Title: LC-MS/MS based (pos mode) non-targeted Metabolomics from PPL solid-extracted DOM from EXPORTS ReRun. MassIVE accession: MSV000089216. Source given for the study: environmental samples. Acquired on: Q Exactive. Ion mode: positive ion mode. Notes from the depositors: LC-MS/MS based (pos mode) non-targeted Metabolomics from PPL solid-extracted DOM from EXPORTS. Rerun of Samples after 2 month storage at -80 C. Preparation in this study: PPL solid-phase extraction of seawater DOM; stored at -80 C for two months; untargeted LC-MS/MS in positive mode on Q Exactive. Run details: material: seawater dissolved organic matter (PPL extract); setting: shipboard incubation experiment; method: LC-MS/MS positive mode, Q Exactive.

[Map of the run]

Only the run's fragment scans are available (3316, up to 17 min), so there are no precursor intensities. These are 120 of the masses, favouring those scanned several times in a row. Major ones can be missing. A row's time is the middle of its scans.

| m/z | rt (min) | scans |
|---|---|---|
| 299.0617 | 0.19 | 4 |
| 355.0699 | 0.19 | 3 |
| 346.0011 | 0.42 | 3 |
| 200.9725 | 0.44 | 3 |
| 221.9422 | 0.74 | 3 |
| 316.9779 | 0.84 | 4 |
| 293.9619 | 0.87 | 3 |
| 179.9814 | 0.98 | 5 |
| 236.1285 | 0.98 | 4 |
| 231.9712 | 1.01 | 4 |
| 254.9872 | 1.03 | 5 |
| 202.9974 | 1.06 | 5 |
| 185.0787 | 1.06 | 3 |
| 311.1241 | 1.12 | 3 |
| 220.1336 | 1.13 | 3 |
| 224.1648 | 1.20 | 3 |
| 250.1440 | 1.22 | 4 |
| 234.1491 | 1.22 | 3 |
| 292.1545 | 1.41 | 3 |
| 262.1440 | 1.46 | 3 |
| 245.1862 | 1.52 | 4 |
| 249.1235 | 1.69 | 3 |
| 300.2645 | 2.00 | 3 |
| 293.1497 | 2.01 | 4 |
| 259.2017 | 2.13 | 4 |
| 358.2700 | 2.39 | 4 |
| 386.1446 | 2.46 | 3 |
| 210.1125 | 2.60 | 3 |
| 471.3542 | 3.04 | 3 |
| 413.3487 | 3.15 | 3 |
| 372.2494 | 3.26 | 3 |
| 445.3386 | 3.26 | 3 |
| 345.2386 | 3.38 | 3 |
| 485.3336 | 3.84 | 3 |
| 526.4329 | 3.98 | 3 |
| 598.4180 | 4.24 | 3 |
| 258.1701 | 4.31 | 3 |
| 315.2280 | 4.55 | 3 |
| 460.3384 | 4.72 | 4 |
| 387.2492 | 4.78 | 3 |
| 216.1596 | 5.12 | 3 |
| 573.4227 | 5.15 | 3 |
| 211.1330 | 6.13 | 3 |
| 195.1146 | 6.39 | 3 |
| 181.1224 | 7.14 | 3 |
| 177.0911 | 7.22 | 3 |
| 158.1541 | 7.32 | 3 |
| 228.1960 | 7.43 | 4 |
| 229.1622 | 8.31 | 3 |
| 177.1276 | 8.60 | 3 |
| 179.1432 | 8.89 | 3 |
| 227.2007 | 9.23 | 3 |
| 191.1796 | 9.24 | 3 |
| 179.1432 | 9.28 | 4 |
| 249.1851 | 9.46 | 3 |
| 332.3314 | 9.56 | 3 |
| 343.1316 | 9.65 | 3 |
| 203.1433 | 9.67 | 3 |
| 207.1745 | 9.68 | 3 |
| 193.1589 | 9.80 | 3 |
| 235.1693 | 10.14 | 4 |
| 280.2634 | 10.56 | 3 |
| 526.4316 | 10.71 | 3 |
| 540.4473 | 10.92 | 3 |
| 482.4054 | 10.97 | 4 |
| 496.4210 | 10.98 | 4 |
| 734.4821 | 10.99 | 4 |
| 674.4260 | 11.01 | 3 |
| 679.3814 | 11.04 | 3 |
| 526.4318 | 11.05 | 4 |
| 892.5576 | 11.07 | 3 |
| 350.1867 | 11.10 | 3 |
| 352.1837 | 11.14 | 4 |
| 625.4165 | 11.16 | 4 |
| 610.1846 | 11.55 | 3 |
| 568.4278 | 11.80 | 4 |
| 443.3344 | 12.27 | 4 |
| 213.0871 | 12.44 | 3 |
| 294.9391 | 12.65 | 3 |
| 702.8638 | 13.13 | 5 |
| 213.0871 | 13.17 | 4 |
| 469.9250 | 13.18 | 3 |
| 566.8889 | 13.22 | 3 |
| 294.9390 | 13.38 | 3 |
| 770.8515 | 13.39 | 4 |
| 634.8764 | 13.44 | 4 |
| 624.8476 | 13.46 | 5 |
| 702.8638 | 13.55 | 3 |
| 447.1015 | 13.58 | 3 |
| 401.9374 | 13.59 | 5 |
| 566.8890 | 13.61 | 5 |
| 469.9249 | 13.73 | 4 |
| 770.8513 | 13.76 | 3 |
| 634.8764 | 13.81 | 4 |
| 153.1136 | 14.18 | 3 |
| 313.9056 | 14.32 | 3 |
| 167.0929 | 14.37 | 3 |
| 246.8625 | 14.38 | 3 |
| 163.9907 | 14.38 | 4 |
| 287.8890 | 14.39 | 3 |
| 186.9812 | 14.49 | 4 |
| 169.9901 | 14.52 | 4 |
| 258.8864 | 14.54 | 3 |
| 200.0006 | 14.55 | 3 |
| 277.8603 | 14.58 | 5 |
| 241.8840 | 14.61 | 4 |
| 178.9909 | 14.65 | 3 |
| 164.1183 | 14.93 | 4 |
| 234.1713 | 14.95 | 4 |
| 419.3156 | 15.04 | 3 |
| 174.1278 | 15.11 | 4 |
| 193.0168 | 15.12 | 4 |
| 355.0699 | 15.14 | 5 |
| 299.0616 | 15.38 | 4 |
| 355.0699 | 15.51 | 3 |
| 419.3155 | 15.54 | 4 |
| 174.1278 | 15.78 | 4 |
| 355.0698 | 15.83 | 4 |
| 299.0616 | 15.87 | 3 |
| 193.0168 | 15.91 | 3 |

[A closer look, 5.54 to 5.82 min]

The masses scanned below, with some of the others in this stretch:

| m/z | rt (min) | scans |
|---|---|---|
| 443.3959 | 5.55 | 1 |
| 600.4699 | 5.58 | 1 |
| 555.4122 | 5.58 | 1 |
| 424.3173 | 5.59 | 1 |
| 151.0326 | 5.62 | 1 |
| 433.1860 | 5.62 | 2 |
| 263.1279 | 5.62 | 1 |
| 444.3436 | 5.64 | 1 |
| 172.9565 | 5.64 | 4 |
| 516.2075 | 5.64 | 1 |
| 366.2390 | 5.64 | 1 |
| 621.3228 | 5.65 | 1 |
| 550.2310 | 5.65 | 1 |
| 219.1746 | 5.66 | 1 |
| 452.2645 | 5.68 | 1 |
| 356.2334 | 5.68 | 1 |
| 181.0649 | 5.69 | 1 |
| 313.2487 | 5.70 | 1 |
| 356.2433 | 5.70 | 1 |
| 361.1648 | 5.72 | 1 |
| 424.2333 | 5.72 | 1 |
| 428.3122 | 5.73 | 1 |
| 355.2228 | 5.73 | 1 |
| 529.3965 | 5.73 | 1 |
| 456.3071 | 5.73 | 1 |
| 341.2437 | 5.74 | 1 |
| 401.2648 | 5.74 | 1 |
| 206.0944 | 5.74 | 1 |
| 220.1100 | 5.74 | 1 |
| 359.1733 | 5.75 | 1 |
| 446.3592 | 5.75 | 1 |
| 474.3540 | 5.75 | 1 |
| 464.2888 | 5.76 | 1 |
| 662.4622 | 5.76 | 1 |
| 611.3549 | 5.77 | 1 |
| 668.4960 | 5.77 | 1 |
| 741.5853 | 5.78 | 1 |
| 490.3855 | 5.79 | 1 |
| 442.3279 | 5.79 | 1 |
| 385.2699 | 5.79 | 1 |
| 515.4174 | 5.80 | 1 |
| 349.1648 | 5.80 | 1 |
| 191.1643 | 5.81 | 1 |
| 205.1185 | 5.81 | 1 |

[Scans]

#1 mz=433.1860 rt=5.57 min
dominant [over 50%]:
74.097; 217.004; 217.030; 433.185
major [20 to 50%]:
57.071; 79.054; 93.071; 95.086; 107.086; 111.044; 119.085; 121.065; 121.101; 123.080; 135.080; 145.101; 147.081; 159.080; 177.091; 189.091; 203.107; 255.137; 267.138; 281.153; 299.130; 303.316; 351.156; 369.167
Ion formula C23H29O8+; adduct and structure open.
Annotated peaks:
57.071: C4H9+
79.054: C6H7+
93.071: C7H9+
95.086: C7H11+
107.086: C8H11+
111.044: C6H7O2+
119.085: C9H11+
121.065: C8H9O+
121.101: C9H13+
123.080: C8H11O+
135.080: C9H11O+
145.101: C11H13+
147.081: C10H11O+
159.080: C11H11O+
177.091: C11H13O2+
189.091: C12H13O2+
203.107: C13H15O2+
267.138: C18H19O2+
299.130: C18H19O4+
433.185: C23H29O8+ (precursor)

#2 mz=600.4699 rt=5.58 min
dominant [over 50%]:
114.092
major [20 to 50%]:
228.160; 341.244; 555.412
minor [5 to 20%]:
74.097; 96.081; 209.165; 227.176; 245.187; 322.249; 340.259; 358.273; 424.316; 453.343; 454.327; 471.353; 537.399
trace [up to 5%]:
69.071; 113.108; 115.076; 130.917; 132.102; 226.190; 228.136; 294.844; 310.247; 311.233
Fragments with one fitting formula: 114.092 C6H12NO+, 96.081 C6H10N+, 74.097 C4H12N+. Ranked ion formulas (unconfirmed): C34H63N3NaO4+, score 0.14.

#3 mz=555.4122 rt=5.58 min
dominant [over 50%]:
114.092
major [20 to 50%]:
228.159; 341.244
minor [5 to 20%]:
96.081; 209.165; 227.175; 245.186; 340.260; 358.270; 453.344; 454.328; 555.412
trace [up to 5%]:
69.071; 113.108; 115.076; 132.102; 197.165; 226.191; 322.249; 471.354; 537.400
Likely formula C29H54N4O6 ([M+H]+, ion C29H55N4O6+).
Structure candidates for C29H54N4O6 [M+H]+, most likely first:
0.16 CCCCC(=O)NCCCCCC(=O)NCCCCCC(=O)NCCCCCC(=O)NCCCCCC(=O)O (in silico)
0.84 none of these
Annotated peaks:
96.081: C6H10N+
114.092: C6H12NO+
209.165: C12H21N2O+
227.175: C12H23N2O2+
228.159: C12H22NO3+
245.186: C12H25N2O3+
322.249: C18H32N3O2+
340.260: C18H34N3O3+
341.244: C18H33N2O4+
453.344: C24H45N4O4+
454.328: C24H44N3O5+
471.354: C24H47N4O5+ (loss of C5H8O)
555.412: C29H55N4O6+ (precursor)

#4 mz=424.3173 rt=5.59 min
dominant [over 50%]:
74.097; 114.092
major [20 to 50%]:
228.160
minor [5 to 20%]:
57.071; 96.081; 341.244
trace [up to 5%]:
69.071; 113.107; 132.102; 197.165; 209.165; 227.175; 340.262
Ion formula probably C23H42N3O4+. This ion alone may not settle the call.
Annotated peaks:
57.071: C4H9+
69.071: C5H9+
74.097: C4H12N+
96.081: C6H10N+
114.092: C6H12NO+
227.175: C12H23N2O2+
228.160: C12H22NO3+
341.244: C18H33N2O4+ (loss of C5H9N)

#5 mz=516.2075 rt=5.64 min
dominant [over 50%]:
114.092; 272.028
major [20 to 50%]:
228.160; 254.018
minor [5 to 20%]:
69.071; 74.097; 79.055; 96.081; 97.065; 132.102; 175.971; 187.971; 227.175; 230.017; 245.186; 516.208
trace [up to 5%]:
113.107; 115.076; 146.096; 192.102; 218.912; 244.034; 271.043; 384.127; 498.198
Fragments with one fitting formula: 132.102 C6H14NO2+, 114.092 C6H12NO+, 97.065 C6H9O+, 96.081 C6H10N+, 79.055 C6H7+, 74.097 C4H12N+.

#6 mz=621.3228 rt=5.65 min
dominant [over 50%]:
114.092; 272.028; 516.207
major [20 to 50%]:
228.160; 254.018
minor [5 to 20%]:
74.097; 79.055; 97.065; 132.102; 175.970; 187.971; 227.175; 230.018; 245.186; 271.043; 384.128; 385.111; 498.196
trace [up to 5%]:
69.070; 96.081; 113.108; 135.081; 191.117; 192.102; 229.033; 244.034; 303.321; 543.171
Fragments with one fitting formula: 114.092 C6H12NO+, 97.065 C6H9O+, 79.055 C6H7+, 74.097 C4H12N+.

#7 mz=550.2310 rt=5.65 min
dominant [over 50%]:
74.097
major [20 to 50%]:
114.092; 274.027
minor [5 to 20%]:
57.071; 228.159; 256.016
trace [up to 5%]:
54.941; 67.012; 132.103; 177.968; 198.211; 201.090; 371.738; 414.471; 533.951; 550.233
Fragments with one fitting formula: 114.092 C6H12NO+, 74.097 C4H12N+.

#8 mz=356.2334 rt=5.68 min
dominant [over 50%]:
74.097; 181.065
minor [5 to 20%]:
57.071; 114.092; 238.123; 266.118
Best formula C21H29N3O2 as [M+H]+; not identified further.
Annotated peaks:
57.071: C4H9+
74.097: C4H12N+
114.092: C6H12NO+
181.065: C13H9O+
238.123: C16H16NO+

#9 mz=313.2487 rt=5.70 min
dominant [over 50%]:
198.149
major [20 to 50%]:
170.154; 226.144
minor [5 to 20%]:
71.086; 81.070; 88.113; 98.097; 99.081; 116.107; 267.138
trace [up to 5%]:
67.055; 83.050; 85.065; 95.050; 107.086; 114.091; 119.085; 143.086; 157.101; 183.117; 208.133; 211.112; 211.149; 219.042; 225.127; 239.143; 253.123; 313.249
Likely formula C17H32N2O3 ([M+H]+, ion C17H33N2O3+).
Structure candidates for C17H32N2O3 [M+H]+, most likely first:
0.11 CCCCCNC(=O)CCCCC(=O)NCCCCCC=O (in silico)
0.89 none of these
Annotated peaks:
71.086: C5H11+
81.070: C6H9+
85.065: C5H9O+
88.113: C5H14N+
98.097: C6H12N+
99.081: C6H11O+
114.091: C6H12NO+
116.107: C6H14NO+
170.154: C10H20NO+
198.149: C11H20NO2+
226.144: C12H20NO3+ (loss of C5H13N)
313.249: C17H33N2O3+ (precursor)

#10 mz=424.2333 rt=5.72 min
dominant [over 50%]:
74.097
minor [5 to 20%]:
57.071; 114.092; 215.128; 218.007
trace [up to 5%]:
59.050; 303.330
Ion formula probably C22H34NO7+.
Annotated peaks:
57.071: C4H9+
74.097: C4H12N+
114.092: C6H12NO+
215.128: C11H19O4+

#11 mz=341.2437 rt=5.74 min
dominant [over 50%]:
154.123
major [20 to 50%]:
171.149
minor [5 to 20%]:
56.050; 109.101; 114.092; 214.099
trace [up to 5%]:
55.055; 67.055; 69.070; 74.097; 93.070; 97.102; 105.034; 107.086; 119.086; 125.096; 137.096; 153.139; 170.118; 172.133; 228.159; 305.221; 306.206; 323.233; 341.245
Ion formula C18H33N2O4+; adduct and structure open.
Annotated peaks:
56.050: C3H6N+
69.070: C5H9+
105.034: C7H5O+
109.101: C8H13+
114.092: C6H12NO+
154.123: C9H16NO+
171.149: C9H19N2O+
341.245: C18H33N2O4+ (precursor)

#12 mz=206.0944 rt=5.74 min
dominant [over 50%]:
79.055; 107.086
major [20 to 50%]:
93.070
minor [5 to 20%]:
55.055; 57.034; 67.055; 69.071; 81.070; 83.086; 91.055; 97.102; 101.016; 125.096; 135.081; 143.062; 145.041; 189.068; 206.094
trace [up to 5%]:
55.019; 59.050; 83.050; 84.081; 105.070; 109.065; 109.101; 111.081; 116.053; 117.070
Likely formula C9H13ClO2 ([M+NH4]+, ion C9H17ClNO2+).
Annotated peaks:
55.055: C4H7+
57.034: C3H5O+
59.050: C3H7O+
67.055: C5H7+
69.071: C5H9+
79.055: C6H7+
81.070: C6H9+
83.050: C5H7O+
83.086: C6H11+
91.055: C7H7+
93.070: C7H9+
97.102: C7H13+
101.016: C5H6Cl+
107.086: C8H11+
109.065: C7H9O+
125.096: C8H13O+ (loss of CH4ClNO)
143.062: C8H12Cl+ (loss of CH5NO2)
145.041: C7H10ClO+ (loss of C2H7NO)
189.068: C9H14ClO2+ (loss of NH3)
206.094: C9H17ClNO2+ (precursor)

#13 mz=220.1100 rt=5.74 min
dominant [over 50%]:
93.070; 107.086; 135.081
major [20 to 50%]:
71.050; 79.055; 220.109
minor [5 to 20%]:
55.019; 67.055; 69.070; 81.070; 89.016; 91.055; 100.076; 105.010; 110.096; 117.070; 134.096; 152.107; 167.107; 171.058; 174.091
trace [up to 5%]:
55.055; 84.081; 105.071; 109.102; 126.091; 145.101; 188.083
Fragments with one fitting formula: 152.107 C9H14NO+, 135.081 C9H11O+, 117.070 C9H9+, 110.096 C7H12N+, 107.086 C8H11+, 100.076 C5H10NO+, 93.070 C7H9+, 91.055 C7H7+, 81.070 C6H9+, 79.055 C6H7+, 71.050 C4H7O+, 69.070 C5H9+, 67.055 C5H7+.

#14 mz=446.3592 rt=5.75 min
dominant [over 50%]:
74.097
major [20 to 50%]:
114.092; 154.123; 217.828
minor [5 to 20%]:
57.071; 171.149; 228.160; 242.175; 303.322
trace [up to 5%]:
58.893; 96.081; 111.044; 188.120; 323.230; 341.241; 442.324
Fragments with one fitting formula: 114.092 C6H12NO+, 74.097 C4H12N+, 57.071 C4H9+. Ranked ion formulas (unconfirmed): C23H48N3O5+, score 0.19.

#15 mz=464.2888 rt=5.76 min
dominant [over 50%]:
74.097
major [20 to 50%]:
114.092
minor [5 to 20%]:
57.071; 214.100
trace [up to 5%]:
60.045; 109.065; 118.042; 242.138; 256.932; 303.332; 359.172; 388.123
Fragments with one fitting formula: 114.092 C6H12NO+, 74.097 C4H12N+, 57.071 C4H9+. Ranked ion formulas (unconfirmed): C21H43N3O6P+, score 0.08.

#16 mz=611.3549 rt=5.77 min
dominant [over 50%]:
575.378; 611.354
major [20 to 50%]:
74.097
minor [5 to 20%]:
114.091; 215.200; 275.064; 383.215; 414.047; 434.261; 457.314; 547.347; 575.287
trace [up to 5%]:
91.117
Fragments with one fitting formula: 114.091 C6H12NO+, 74.097 C4H12N+.

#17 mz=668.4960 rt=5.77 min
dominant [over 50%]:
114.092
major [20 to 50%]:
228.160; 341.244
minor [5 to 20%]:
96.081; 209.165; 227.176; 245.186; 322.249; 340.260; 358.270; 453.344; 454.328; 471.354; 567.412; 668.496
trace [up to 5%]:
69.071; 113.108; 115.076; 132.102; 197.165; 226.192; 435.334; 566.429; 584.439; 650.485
Likely formula C35H65N5O7 ([M+H]+, ion C35H66N5O7+).
Structure candidates for C35H65N5O7 [M+H]+, most likely first:
0.07 CCCCC(=O)NCCCCCC(=O)NCCCCCC(=O)NCCCCCC(=O)NCCCCCC(=O)NCCCCCC(=O)O (in silico)
0.03 CC(C)CC(=O)NCCCCCC(=O)NCCCCCC(=O)NCCCCCC(=O)NCCCCCC(=O)NCCCCCC(=O)O (in silico)
0.90 none of these
Annotated peaks:
96.081: C6H10N+
113.108: C6H13N2+
114.092: C6H12NO+
209.165: C12H21N2O+
226.192: C12H24N3O+
227.176: C12H23N2O2+
228.160: C12H22NO3+
245.186: C12H25N2O3+
322.249: C18H32N3O2+
340.260: C18H34N3O3+
341.244: C18H33N2O4+
453.344: C24H45N4O4+
454.328: C24H44N3O5+
471.354: C24H47N4O5+
566.429: C30H56N5O5+
567.412: C30H55N4O6+
668.496: C35H66N5O7+ (precursor)

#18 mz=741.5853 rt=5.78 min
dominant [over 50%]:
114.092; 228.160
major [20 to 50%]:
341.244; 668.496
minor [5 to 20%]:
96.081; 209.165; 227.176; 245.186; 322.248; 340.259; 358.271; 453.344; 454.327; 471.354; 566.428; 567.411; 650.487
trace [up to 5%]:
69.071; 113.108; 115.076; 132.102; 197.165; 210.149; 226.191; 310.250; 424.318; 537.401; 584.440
Fragments with one fitting formula: 114.092 C6H12NO+, 96.081 C6H10N+.

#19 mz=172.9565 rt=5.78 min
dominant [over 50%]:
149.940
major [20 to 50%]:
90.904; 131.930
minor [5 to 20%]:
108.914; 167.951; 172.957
Reads as inorganic or metal-containing ion.

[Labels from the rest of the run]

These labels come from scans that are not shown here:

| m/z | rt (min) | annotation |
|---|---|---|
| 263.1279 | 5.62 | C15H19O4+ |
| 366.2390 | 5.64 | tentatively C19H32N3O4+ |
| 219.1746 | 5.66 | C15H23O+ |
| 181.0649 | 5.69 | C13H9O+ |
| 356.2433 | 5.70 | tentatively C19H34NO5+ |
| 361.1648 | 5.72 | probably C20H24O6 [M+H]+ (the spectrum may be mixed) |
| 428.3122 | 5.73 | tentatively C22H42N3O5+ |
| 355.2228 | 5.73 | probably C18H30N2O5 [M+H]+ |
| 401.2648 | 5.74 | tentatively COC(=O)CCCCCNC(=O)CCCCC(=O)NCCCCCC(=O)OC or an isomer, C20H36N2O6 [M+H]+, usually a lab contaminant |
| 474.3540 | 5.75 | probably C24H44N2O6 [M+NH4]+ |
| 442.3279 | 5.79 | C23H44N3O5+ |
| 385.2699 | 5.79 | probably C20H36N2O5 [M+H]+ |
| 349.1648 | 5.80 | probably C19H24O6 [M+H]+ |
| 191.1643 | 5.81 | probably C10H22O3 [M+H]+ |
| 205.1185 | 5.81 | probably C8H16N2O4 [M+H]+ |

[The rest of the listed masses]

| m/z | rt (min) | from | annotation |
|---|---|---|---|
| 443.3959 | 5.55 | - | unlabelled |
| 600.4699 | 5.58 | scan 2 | unlabelled |
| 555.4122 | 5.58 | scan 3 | probably C29H54N4O6 [M+H]+ |
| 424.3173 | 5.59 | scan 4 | tentatively C23H42N3O4+ |
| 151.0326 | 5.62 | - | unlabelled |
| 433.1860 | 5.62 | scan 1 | C23H29O8+ |
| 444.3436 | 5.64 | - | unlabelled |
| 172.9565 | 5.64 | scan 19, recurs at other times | probably an inorganic or metal-containing ion (perhaps background, or a peak's tail) |
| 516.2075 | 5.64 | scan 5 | unlabelled |
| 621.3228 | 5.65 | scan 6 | unlabelled |
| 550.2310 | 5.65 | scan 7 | unlabelled |
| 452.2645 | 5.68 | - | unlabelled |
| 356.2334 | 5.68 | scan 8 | probably C21H29N3O2 [M+H]+ |
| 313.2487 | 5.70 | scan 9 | probably C17H32N2O3 [M+H]+ |
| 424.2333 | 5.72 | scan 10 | tentatively C22H34NO7+ |
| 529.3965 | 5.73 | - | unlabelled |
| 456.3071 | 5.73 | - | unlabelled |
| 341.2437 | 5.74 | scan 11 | C18H33N2O4+ |
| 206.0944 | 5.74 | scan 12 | probably C9H13ClO2 [M+NH4]+ |
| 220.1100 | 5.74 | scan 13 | unlabelled |
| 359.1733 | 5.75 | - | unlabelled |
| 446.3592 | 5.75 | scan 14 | unlabelled |
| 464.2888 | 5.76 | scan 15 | unlabelled |
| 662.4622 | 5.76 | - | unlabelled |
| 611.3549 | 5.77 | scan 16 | unlabelled |
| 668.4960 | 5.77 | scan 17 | probably C35H65N5O7 [M+H]+ |
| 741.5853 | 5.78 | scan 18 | unlabelled |
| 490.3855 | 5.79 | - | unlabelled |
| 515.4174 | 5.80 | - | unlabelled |